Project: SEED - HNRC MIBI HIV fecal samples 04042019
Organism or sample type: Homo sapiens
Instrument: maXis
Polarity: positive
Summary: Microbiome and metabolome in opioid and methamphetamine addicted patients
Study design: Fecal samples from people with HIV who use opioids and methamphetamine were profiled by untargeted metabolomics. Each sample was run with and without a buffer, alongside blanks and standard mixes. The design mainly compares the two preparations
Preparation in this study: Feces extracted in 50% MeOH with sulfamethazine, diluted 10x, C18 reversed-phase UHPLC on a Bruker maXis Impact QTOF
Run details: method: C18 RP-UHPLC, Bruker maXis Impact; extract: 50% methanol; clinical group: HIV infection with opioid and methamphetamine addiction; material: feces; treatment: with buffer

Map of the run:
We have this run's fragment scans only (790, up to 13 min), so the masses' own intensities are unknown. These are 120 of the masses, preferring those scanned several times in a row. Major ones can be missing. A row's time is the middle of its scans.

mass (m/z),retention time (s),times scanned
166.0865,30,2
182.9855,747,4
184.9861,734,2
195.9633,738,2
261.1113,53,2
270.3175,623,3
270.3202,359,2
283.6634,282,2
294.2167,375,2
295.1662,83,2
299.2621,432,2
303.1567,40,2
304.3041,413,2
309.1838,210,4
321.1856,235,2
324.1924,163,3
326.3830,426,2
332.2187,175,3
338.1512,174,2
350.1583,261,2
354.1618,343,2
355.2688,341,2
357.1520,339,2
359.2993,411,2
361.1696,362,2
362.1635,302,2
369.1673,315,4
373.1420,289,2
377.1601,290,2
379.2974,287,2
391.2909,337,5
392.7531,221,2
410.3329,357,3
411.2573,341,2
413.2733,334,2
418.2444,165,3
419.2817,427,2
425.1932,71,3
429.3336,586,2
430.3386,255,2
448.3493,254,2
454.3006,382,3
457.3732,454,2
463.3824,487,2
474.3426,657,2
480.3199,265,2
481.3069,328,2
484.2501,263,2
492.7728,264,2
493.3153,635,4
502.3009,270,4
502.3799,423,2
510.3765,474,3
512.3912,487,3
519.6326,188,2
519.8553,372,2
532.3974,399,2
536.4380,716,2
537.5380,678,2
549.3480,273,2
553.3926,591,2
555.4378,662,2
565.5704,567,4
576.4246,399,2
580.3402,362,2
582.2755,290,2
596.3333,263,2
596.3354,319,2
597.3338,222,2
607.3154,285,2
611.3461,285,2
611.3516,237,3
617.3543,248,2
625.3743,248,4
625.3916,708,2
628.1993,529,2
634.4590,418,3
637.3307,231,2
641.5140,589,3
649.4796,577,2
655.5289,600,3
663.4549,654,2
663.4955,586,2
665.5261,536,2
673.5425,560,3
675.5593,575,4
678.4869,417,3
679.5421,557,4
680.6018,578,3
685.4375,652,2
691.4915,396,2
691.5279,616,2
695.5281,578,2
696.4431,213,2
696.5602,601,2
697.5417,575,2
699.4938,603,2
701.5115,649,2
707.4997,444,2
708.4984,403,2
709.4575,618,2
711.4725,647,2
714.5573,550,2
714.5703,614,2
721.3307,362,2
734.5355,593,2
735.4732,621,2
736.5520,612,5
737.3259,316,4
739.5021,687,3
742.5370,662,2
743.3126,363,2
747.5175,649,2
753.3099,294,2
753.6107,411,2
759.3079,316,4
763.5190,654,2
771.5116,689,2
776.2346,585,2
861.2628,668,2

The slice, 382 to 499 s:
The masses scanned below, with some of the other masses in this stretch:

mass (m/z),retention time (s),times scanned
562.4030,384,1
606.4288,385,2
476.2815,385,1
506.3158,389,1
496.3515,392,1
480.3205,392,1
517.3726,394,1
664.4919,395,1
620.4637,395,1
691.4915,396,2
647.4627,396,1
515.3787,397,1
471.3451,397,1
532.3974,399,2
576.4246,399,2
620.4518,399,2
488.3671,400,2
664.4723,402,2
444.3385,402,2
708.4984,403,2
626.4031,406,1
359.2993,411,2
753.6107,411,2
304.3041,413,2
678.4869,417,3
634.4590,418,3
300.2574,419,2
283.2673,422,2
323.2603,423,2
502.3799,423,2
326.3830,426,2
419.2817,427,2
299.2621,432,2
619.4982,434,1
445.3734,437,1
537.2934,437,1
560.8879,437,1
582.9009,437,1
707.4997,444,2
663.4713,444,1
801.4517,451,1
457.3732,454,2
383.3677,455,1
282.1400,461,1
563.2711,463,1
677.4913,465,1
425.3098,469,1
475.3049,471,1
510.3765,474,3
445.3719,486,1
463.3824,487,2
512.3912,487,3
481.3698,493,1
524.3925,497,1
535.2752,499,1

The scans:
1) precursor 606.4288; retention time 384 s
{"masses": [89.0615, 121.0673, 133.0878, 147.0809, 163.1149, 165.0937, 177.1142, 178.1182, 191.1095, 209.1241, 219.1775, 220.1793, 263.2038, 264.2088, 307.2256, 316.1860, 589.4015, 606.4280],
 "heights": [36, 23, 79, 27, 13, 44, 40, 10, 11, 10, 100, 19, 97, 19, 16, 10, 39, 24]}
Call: Likely formula C31H56O10 ([M+NH4]+, ion C31H60NO10+). This scan alone may not settle the call.
Peak formulas, by exact mass: 89.0615 C4H9O2+; 133.0878 C6H13O3+; 147.0809 C10H11O+; 177.1142 C8H17O4+; 263.2038 C17H27O2+; 307.2256 C19H31O3+; 589.4015 C31H57O10+ (NH3 lost); 606.4280 precursor
Ranked candidates for C31H56O10 [M+NH4]+: CCCCCCCc1ccc(OCCOCCOCCOCCOCCOCCOCCOCCOCCO)cc1 (in silico) 0.17; other 0.83

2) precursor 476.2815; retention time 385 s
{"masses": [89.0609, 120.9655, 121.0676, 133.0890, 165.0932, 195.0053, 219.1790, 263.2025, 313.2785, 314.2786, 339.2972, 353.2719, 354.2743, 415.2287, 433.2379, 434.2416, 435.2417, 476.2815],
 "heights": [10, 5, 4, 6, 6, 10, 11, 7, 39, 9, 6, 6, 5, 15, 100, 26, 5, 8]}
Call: Likely the lipid LPE 16:0 (C21H44NO7P, [M+Na]+).
Peak formulas, by exact mass: 89.0609 C4H9O2+; 165.0932 C10H13O2+; 433.2379 C19H39NaO7P+ (C2H5N lost); 476.2815 precursor

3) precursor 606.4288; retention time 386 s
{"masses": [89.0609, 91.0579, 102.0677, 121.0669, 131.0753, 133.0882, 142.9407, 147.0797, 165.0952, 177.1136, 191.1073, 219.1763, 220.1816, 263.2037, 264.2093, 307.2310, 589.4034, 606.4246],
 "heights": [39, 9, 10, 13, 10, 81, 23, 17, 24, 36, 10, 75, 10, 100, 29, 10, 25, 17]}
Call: Composition C31H60NO10+; not identified further. This scan alone may not settle the call.
Peak formulas, by exact mass: 89.0609 C4H9O2+; 147.0797 C10H11O+; 177.1136 C8H17O4+; 191.1073 C12H15O2+; 219.1763 C15H23O+; 263.2037 C17H27O2+; 606.4246 precursor

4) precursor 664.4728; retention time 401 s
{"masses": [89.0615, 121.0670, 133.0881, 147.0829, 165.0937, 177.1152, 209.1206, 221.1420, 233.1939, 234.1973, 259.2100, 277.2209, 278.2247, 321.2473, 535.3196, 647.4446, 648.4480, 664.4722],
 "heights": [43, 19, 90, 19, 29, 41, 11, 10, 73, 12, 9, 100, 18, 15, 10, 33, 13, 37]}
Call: Precursor loses NH3 to 647.4446. Fragments with one fitting formula: 89.0615 C4H9O2+. Often a marker: 89.0615 (polyethylene glycol unit); isomers are possible.

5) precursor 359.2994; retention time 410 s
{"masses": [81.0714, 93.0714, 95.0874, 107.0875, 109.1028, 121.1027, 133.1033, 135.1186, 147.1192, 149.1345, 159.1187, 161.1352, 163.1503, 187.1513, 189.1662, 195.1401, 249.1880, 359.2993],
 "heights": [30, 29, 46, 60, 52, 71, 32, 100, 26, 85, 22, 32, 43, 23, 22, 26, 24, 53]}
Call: [M+H-H2O]+ of C24H40O3; best candidate, uncertain: Lithocholic acid, CC(CCC(=O)O)C1CCC2C3CCC4CC(O)CCC4(C)C3CCC12C. Likely class: Steroids and steroid derivatives.
Peak formulas, by exact mass: 81.0714 C6H9+; 93.0714 C7H9+; 95.0874 C7H11+; 109.1028 C8H13+; 121.1027 C9H13+; 135.1186 C10H15+; 149.1345 C11H17+; 159.1187 C12H15+; 163.1503 C12H19+; 189.1662 C14H21+; 195.1401 C12H19O2+; 249.1880 C16H25O2+; 359.2993 precursor
Ranked candidates for C24H40O3 [M+H-H2O]+: Lithocholic acid, CC(CCC(=O)O)C1CCC2C3CCC4CC(O)CCC4(C)C3CCC12C 0.60; CC(CCC(=O)O)C1CCC2C3CCC4CCCC(O)C4(C)C3CCC12C 0.04; 7alpha-Hydroxy-5beta-cholan-24-oic Acid, CC(CCC(=O)O)C1CCC2C3C(O)CC4CCCCC4(C)C3CCC12C 0.03; other 0.33

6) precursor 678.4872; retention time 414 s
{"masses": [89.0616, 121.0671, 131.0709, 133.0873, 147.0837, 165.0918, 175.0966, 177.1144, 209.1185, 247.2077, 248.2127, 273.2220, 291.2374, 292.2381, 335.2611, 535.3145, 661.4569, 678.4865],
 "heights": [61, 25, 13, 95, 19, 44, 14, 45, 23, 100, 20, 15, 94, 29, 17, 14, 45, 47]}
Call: Tentatively CCCCCCCCCc1ccc(OCCOCCOCCOCCOCCOCCOCCOCCOCCOCCO)cc1 or a related isomer (C35H64O11, [M+NH4]+). This scan alone may not settle the call.
Peak formulas, by exact mass: 131.0709 C6H11O3+; 133.0873 C6H13O3+; 165.0918 C10H13O2+; 175.0966 C8H15O4+; 177.1144 C8H17O4+; 209.1185 C12H17O3+; 247.2077 C17H27O+; 273.2220 C19H29O+; 335.2611 C21H35O3+; 535.3145 C26H47O11+; 661.4569 C35H65O11+ (NH3 lost); 678.4865 precursor
Ranked candidates for C35H64O11 [M+NH4]+: CCCCCCCCCc1ccc(OCCOCCOCCOCCOCCOCCOCCOCCOCCOCCO)cc1 0.27; CC(C)CC(C)CC(C)c1ccc(OCCOCCOCCOCCOCCOCCOCCOCCOCCOCCO)cc1 0.05; CCC(C)CCC(CC)c1ccc(OCCOCCOCCOCCOCCOCCOCCOCCOCCOCCO)cc1 0.05; CCCCCCC(C)(C)c1ccc(OCCOCCOCCOCCOCCOCCOCCOCCOCCOCCO)cc1 0.03; other 0.60

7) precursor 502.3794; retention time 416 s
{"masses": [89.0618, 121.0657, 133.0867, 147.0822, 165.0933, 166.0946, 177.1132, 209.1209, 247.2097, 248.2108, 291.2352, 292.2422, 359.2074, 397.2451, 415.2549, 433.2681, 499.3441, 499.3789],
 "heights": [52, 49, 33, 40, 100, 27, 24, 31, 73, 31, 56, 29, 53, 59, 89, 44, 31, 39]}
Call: Tentative composition C27H52NO7+. This scan alone may not settle the call. Some main peaks are unassigned, so the spectrum may be mixed.

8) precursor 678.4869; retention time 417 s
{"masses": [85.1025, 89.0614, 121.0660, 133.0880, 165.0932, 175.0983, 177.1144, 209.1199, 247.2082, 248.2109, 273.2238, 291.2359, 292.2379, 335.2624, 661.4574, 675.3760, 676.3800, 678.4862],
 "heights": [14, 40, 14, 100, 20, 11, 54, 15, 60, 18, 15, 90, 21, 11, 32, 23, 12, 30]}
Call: Tentatively CCCCCCCCCc1ccc(OCCOCCOCCOCCOCCOCCOCCOCCOCCOCCO)cc1 or a related isomer (C35H64O11, [M+NH4]+).
Peak formulas, by exact mass: 85.1025 C6H13+; 89.0614 C4H9O2+; 121.0660 C8H9O+; 133.0880 C6H13O3+; 165.0932 C10H13O2+; 175.0983 C8H15O4+; 177.1144 C8H17O4+; 209.1199 C12H17O3+; 247.2082 C17H27O+; 273.2238 C19H29O+; 661.4574 C35H65O11+ (NH3 lost); 678.4862 precursor
Ranked candidates for C35H64O11 [M+NH4]+: CCCCCCCCCc1ccc(OCCOCCOCCOCCOCCOCCOCCOCCOCCOCCO)cc1 0.27; CCCCCCC(C)(C)c1ccc(OCCOCCOCCOCCOCCOCCOCCOCCOCCOCCO)cc1 0.16; CC(C)CC(C)CC(C)c1ccc(OCCOCCOCCOCCOCCOCCOCCOCCOCCOCCO)cc1 0.04; other 0.53

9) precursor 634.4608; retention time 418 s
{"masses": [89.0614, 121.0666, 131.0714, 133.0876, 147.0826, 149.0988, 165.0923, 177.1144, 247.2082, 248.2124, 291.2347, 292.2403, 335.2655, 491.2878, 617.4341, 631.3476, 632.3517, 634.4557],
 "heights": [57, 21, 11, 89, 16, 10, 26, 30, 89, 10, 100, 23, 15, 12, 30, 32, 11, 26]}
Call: Precursor loses NH3 to 617.4341. Fragments with one fitting formula: 89.0614 C4H9O2+. Often a marker: 89.0614 (polyethylene glycol unit); isomers are possible.

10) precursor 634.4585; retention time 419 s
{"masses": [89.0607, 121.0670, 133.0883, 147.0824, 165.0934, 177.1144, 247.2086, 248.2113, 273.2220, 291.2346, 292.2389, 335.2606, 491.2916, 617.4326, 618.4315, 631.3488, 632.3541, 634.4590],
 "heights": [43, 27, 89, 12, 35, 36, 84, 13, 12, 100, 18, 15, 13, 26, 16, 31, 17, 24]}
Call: Composition C33H64NO10+; not identified further. Likely class: Phenol ethers.
Peak formulas, by exact mass: 89.0607 C4H9O2+; 147.0824 C10H11O+; 177.1144 C8H17O4+; 247.2086 C17H27O+; 273.2220 C19H29O+; 291.2346 C19H31O2+; 335.2606 C21H35O3+; 491.2916 C24H43O10+; 617.4326 C33H61O10+ (NH3 lost); 634.4590 precursor

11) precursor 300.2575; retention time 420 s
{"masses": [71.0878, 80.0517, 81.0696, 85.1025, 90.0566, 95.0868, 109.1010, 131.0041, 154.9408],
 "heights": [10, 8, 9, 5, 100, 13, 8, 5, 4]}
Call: Fragments with one fitting formula: 95.0868 C7H11+, 90.0566 C3H8NO2+, 85.1025 C6H13+.

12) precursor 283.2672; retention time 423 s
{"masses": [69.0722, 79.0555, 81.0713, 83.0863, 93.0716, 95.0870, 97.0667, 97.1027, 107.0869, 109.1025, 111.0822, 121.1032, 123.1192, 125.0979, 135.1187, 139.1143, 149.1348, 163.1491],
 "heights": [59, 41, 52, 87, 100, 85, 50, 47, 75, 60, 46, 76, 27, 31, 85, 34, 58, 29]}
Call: Fragments with one fitting formula: 125.0979 C8H13O+, 111.0822 C7H11O+, 97.1027 C7H13+, 83.0863 C6H11+, 81.0713 C6H9+, 79.0555 C6H7+.

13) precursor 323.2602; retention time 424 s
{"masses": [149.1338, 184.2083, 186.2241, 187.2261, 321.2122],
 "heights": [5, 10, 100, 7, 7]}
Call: Composition C20H35O3+; not identified further. This scan alone may not settle the call. Some main peaks are unassigned, so the spectrum may be mixed.

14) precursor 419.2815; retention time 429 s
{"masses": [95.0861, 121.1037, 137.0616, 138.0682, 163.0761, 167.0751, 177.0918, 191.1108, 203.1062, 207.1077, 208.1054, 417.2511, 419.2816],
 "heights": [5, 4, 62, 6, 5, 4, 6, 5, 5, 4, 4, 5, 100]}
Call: Tentative composition C23H40NaO5+. This scan alone may not settle the call.
Peak formulas, by exact mass: 95.0861 C7H11+; 137.0616 C8H9O2+; 163.0761 C10H11O2+; 177.0918 C11H13O2+; 419.2816 precursor

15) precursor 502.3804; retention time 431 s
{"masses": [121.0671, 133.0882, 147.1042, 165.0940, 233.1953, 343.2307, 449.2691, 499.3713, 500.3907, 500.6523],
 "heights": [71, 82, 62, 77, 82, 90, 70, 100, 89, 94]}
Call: Tentative composition C27H52NO7+. This scan alone may not settle the call.

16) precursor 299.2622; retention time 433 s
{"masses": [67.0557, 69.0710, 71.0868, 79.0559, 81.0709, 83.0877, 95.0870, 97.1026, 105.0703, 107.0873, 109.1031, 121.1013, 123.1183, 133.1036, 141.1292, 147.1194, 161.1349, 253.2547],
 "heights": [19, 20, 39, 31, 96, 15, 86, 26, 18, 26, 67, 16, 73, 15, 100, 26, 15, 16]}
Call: [M+H]+ of C18H34O3; best candidate, uncertain: 10-Oxooctadecanoic acid, CCCCCCCCC(=O)CCCCCCCCC(=O)O. Likely class: Fatty Acyls.
Peak formulas, by exact mass: 67.0557 C5H7+; 69.0710 C5H9+; 71.0868 C5H11+; 79.0559 C6H7+; 81.0709 C6H9+; 95.0870 C7H11+; 97.1026 C7H13+; 105.0703 C8H9+; 107.0873 C8H11+; 109.1031 C8H13+; 121.1013 C9H13+; 123.1183 C9H15+; 141.1292 C9H17O+; 253.2547 C17H33O+ (CH2O2 lost)
Ranked candidates for C18H34O3 [M+H]+: 10-Oxooctadecanoic acid, CCCCCCCCC(=O)CCCCCCCCC(=O)O 0.65; other 0.35

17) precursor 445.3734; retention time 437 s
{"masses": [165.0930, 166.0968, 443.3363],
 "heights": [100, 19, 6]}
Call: Likely formula C29H48O3 ([M+H]+, ion C29H49O3+). Likely class: Prenol lipids.
Peak formulas, by exact mass: 165.0930 C10H13O2+
Ranked candidates for C29H48O3 [M+H]+: Cc1c(C)c2c(c(C)c1O)CCC(C)(CCCC(C)CCCC(C)CCCC(C)C=O)O2 (in silico) 0.09; Cc1c(C)c2c(c(C)c1O)CCC(C)(CCCC(C)CCCC(C)CCCC1(C)CO1)O2 (in silico) 0.04; Cc1c(C)c2c(c(C)c1O)CC(=O)C(C)(CCCC(C)CCCC(C)CCCC(C)C)O2 0.03; other 0.84

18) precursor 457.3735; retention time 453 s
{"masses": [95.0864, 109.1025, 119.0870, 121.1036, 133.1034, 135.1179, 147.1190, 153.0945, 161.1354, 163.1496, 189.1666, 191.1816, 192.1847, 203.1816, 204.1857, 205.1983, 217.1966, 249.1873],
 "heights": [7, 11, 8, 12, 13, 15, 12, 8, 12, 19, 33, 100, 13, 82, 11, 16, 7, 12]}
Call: Tentatively Oleanolic acid, CC1(C)CCC2(C(=O)O)CCC3(C)C(=CCC4C5(C)CCC(O)C(C)(C)C5CCC43C)C2C1 or a related isomer (C30H48O3, [M+H]+). Likely class: Prenol lipids.
Peak formulas, by exact mass: 95.0864 C7H11+; 109.1025 C8H13+; 119.0870 C9H11+; 135.1179 C10H15+; 147.1190 C11H15+; 163.1496 C12H19+; 191.1816 C14H23+; 203.1816 C15H23+; 217.1966 C16H25+; 249.1873 C16H25O2+
Ranked candidates for C30H48O3 [M+H]+: Oleanolic acid, CC1(C)CCC2(C(=O)O)CCC3(C)C(=CCC4C5(C)CCC(O)C(C)(C)C5CCC43C)C2C1 0.21; Ursolic acid, CC1CCC2(C(=O)O)CCC3(C)C(=CCC4C5(C)CCC(O)C(C)(C)C5CCC43C)C2C1C 0.12; Katonic acid, CC1(C(=O)O)CCC2(C)CCC3(C)C(=CCC4C5(C)CCC(O)C(C)(C)C5CCC43C)C2C1 0.07; Ursolic acid (Malol), CC1CC(C(=O)O)C2CCC3(C)C(=CCC4C5(C)CCC(O)C(C)(C)C5CCC43C)C2C1C 0.05; Oleanolic Acid (Caryophyllin), CC1(C)CC(C(=O)O)C2CCC3(C)C(=CCC4C5(C)CCC(O)C(C)(C)C5CCC43C)C2C1 0.05; other 0.50

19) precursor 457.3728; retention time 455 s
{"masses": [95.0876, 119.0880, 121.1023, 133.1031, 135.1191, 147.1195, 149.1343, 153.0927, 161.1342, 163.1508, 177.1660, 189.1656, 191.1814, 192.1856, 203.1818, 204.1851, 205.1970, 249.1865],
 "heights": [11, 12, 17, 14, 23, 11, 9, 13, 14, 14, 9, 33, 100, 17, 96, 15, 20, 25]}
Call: Tentatively Oleanolic acid, CC1(C)CCC2(C(=O)O)CCC3(C)C(=CCC4C5(C)CCC(O)C(C)(C)C5CCC43C)C2C1 or a related isomer (C30H48O3, [M+H]+). Likely class: Prenol lipids.
Peak formulas, by exact mass: 121.1023 C9H13+; 133.1031 C10H13+; 149.1343 C11H17+; 153.0927 C9H13O2+; 161.1342 C12H17+; 177.1660 C13H21+; 189.1656 C14H21+; 191.1814 C14H23+; 203.1818 C15H23+; 205.1970 C15H25+; 249.1865 C16H25O2+
Ranked candidates for C30H48O3 [M+H]+: Oleanolic acid, CC1(C)CCC2(C(=O)O)CCC3(C)C(=CCC4C5(C)CCC(O)C(C)(C)C5CCC43C)C2C1 0.21; Ursolic acid, CC1CCC2(C(=O)O)CCC3(C)C(=CCC4C5(C)CCC(O)C(C)(C)C5CCC43C)C2C1C 0.12; Katonic acid, CC1(C(=O)O)CCC2(C)CCC3(C)C(=CCC4C5(C)CCC(O)C(C)(C)C5CCC43C)C2C1 0.07; Ursolic acid (Malol), CC1CC(C(=O)O)C2CCC3(C)C(=CCC4C5(C)CCC(O)C(C)(C)C5CCC43C)C2C1C 0.05; Oleanolic Acid (Caryophyllin), CC1(C)CC(C(=O)O)C2CCC3(C)C(=CCC4C5(C)CCC(O)C(C)(C)C5CCC43C)C2C1 0.05; other 0.50

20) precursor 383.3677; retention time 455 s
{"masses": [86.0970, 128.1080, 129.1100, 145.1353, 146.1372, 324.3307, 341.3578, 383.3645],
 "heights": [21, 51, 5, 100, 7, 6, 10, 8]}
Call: Likely formula C23H46N2O2 ([M+H]+, ion C23H47N2O2+).
Peak formulas, by exact mass: 86.0970 C5H12N+; 128.1080 C7H14NO+; 145.1353 C7H17N2O+; 383.3645 precursor
Ranked candidates for C23H46N2O2 [M+H]+: CCCCCCCCCCCCCCCC(=O)NCCCCCNC(C)=O (in silico) 0.19; other 0.81

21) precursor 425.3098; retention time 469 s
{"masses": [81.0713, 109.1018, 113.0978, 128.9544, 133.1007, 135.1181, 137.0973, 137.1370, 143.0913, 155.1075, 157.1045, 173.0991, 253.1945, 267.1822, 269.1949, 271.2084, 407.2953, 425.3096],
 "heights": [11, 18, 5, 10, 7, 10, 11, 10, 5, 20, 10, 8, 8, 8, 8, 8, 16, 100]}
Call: Fragments with one fitting formula: 135.1181 C10H15+, 113.0978 C7H13O+, 109.1018 C8H13+, 81.0713 C6H9+.

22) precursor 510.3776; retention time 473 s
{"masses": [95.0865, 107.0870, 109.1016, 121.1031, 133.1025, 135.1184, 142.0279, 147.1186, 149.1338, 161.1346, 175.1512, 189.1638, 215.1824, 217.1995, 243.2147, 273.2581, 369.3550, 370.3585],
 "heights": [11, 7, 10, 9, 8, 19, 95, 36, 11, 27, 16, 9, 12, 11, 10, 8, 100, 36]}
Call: [M+H]+ of C29H52NO4P; best candidate, uncertain: CC(C)CCCC(C)C1CCC2C3CC=C4CC(OP(=O)(O)OCCN)CCC4(C)C3CCC12C. Likely class: Steroids and steroid derivatives.
Peak formulas, by exact mass: 95.0865 C7H11+; 107.0870 C8H11+; 109.1016 C8H13+; 121.1031 C9H13+; 133.1025 C10H13+; 135.1184 C10H15+; 142.0279 C2H9NO4P+; 147.1186 C11H15+; 149.1338 C11H17+; 161.1346 C12H17+; 189.1638 C14H21+; 215.1824 C16H23+; 273.2581 C20H33+; 369.3550 C27H45+
Ranked candidates for C29H52NO4P [M+H]+: CC(C)CCCC(C)C1CCC2C3CC=C4CC(OP(=O)(O)OCCN)CCC4(C)C3CCC12C 0.57; CC(C)CCCC(C)C1CCC2C3CC=C4CC(NCCOP(=O)(O)O)CCC4(C)C3CCC12C (in silico) 0.04; other 0.39

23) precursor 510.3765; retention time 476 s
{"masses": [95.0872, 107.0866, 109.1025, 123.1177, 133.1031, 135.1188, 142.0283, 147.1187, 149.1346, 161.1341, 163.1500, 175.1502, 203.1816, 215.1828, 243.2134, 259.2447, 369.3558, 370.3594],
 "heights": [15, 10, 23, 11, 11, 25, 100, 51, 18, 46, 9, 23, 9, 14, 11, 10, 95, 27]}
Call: Likely CC(C)CCCC(C)C1CCC2C3CC=C4CC(OP(=O)(O)OCCN)CCC4(C)C3CCC12C or a close isomer (C29H52NO4P, [M+H]+). Likely class: Steroids and steroid derivatives.
Peak formulas, by exact mass: 95.0872 C7H11+; 107.0866 C8H11+; 109.1025 C8H13+; 123.1177 C9H15+; 133.1031 C10H13+; 135.1188 C10H15+; 147.1187 C11H15+; 149.1346 C11H17+; 161.1341 C12H17+; 163.1500 C12H19+; 175.1502 C13H19+; 203.1816 C15H23+; 243.2134 C18H27+; 259.2447 C19H31+; 369.3558 C27H45+
Ranked candidates for C29H52NO4P [M+H]+: CC(C)CCCC(C)C1CCC2C3CC=C4CC(OP(=O)(O)OCCN)CCC4(C)C3CCC12C 0.33; other 0.67

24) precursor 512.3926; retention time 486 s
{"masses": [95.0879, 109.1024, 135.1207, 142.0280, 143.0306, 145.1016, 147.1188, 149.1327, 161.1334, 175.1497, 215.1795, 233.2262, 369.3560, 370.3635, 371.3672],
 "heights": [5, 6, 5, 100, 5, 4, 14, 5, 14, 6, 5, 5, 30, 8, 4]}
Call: Likely formula C29H54NO4P ([M+H]+, ion C29H55NO4P+). Likely class: Steroids and steroid derivatives.
Peak formulas, by exact mass: 109.1024 C8H13+; 145.1016 C11H13+; 147.1188 C11H15+; 149.1327 C11H17+; 161.1334 C12H17+; 175.1497 C13H19+; 215.1795 C16H23+; 233.2262 C17H29+; 369.3560 C27H45+; 371.3672 C27H47+
Ranked candidates for C29H54NO4P [M+H]+: CC(C)CCCC(C)C1CCC2C3CCC4CC(OP(=O)(O)OCCN)CCC4(C)C3CCC12C (in silico) 0.16; other 0.84

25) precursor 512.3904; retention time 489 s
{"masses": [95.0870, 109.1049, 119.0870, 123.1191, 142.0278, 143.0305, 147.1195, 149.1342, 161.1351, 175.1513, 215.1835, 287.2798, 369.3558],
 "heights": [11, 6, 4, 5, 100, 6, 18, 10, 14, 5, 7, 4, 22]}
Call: Likely formula C29H54NO4P ([M+H]+, ion C29H55NO4P+). This scan alone may not settle the call.
Peak formulas, by exact mass: 95.0870 C7H11+; 119.0870 C9H11+; 142.0278 C2H9NO4P+; 149.1342 C11H17+; 369.3558 C27H45+
Ranked candidates for C29H54NO4P [M+H]+: CC(C)CCCC(C)C1CCC2C3CCC4CC(OP(=O)(O)OCCN)CCC4(C)C3CCC12C (in silico) 0.13; other 0.87

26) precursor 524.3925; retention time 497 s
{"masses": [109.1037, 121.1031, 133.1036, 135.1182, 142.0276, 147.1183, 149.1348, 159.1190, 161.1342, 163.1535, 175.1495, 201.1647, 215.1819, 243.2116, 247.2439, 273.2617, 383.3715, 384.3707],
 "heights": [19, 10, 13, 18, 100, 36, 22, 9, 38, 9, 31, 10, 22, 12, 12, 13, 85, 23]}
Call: Likely formula C30H54NO4P ([M+H]+, ion C30H55NO4P+). Likely class: Steroids and steroid derivatives.
Peak formulas, by exact mass: 121.1031 C9H13+; 135.1182 C10H15+; 142.0276 C2H9NO4P+; 147.1183 C11H15+; 159.1190 C12H15+; 161.1342 C12H17+; 175.1495 C13H19+; 201.1647 C15H21+; 215.1819 C16H23+; 243.2116 C18H27+; 247.2439 C18H31+; 383.3715 C28H47+
Ranked candidates for C30H54NO4P [M+H]+: CC(C)C(C)CCC(C)C1CCC2C3CC=C4CC(OP(=O)(O)OCCN)CCC4(C)C3CCC12C (in silico) 0.15; other 0.85

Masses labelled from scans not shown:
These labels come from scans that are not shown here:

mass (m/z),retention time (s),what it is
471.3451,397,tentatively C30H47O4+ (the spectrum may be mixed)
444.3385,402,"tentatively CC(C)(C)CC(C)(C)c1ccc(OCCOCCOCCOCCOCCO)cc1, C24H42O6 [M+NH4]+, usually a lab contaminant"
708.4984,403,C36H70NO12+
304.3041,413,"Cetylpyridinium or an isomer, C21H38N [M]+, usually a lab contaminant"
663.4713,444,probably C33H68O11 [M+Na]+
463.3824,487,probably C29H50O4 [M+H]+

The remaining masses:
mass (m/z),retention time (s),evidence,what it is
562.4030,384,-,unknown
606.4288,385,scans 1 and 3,probably C31H56O10 [M+NH4]+
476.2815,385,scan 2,"likely LPE 16:0, C21H44NO7P [M+Na]+"
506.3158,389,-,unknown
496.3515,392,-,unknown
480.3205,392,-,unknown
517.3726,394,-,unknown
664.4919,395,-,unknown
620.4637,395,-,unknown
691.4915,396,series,"probably an ethoxylated polymer, one of a series with steps of C2H4O"
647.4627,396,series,"probably an ethoxylated polymer, one of a series with steps of C2H4O"
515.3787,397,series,"probably an ethoxylated polymer, one of a series with steps of C2H4O"
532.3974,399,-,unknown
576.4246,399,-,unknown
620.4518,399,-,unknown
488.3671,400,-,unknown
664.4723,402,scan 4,unknown
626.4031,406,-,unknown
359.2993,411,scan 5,"tentatively Lithocholic acid, C24H40O3 [M+H-H2O]+"
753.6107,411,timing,probably [2M+H]+ of the molecule that gives 359.2993 (tentatively Lithocholic acid)
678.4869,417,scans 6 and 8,"tentatively CCCCCCCCCc1ccc(OCCOCCOCCOCCOCCOCCOCCOCCOCCOCCO)cc1 or an isomer, C35H64O11 [M+NH4]+, usually a lab contaminant"
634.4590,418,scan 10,"C33H64NO10+, in a PEG-type series, so probably a contaminant"
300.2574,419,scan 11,unknown
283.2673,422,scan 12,unknown
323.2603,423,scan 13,probably C20H35O3+ (the spectrum may be mixed)
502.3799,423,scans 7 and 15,"tentatively C27H52NO7+ (the spectrum may be mixed), in a PEG-type series, so probably a contaminant"
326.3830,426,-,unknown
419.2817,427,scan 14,tentatively C23H40NaO5+
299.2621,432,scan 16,"tentatively 10-Oxooctadecanoic acid, C18H34O3 [M+H]+"
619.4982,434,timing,probably [2M+Na]+ of the molecule that gives 299.2621 (tentatively 10-Oxooctadecanoic acid)
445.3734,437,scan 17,probably C29H48O3 [M+H]+
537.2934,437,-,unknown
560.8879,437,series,"probably an ethoxylated polymer, one of a series with steps of C2H4O"
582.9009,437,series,"probably an ethoxylated polymer, one of a series with steps of C2H4O"
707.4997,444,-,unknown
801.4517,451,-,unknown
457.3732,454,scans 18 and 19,"tentatively Oleanolic acid or an isomer, C30H48O3 [M+H]+"
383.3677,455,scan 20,probably C23H46N2O2 [M+H]+
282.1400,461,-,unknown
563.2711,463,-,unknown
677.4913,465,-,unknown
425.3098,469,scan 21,unknown
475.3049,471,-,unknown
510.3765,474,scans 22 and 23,"likely CC(C)CCCC(C)C1CCC2C3CC=C4CC(OP(=O)(O)OCCN)CCC4(C)C3CCC12C or an isomer, C29H52NO4P [M+H]+"
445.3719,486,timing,probably [M+H-H2O]+ of the molecule that gives 463.3824 (C29H50O4)
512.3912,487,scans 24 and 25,probably C29H54NO4P [M+H]+
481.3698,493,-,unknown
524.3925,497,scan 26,probably C30H54NO4P [M+H]+
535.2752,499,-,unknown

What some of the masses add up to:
- At 411 s, 2 masses probably come from one molecule, tentatively Lithocholic acid (C24H40O3): 359.2993 [M+H-H2O]+ and 753.6107 [2M+H]+.
- At 432 s, 2 masses probably come from one molecule, tentatively 10-Oxooctadecanoic acid (C18H34O3): 299.2621 [M+H]+ and 619.4982 [2M+Na]+.
- At 487 s, 2 masses probably come from one molecule, C29H50O4: 463.3824 [M+H]+ and 445.3719 [M+H-H2O]+.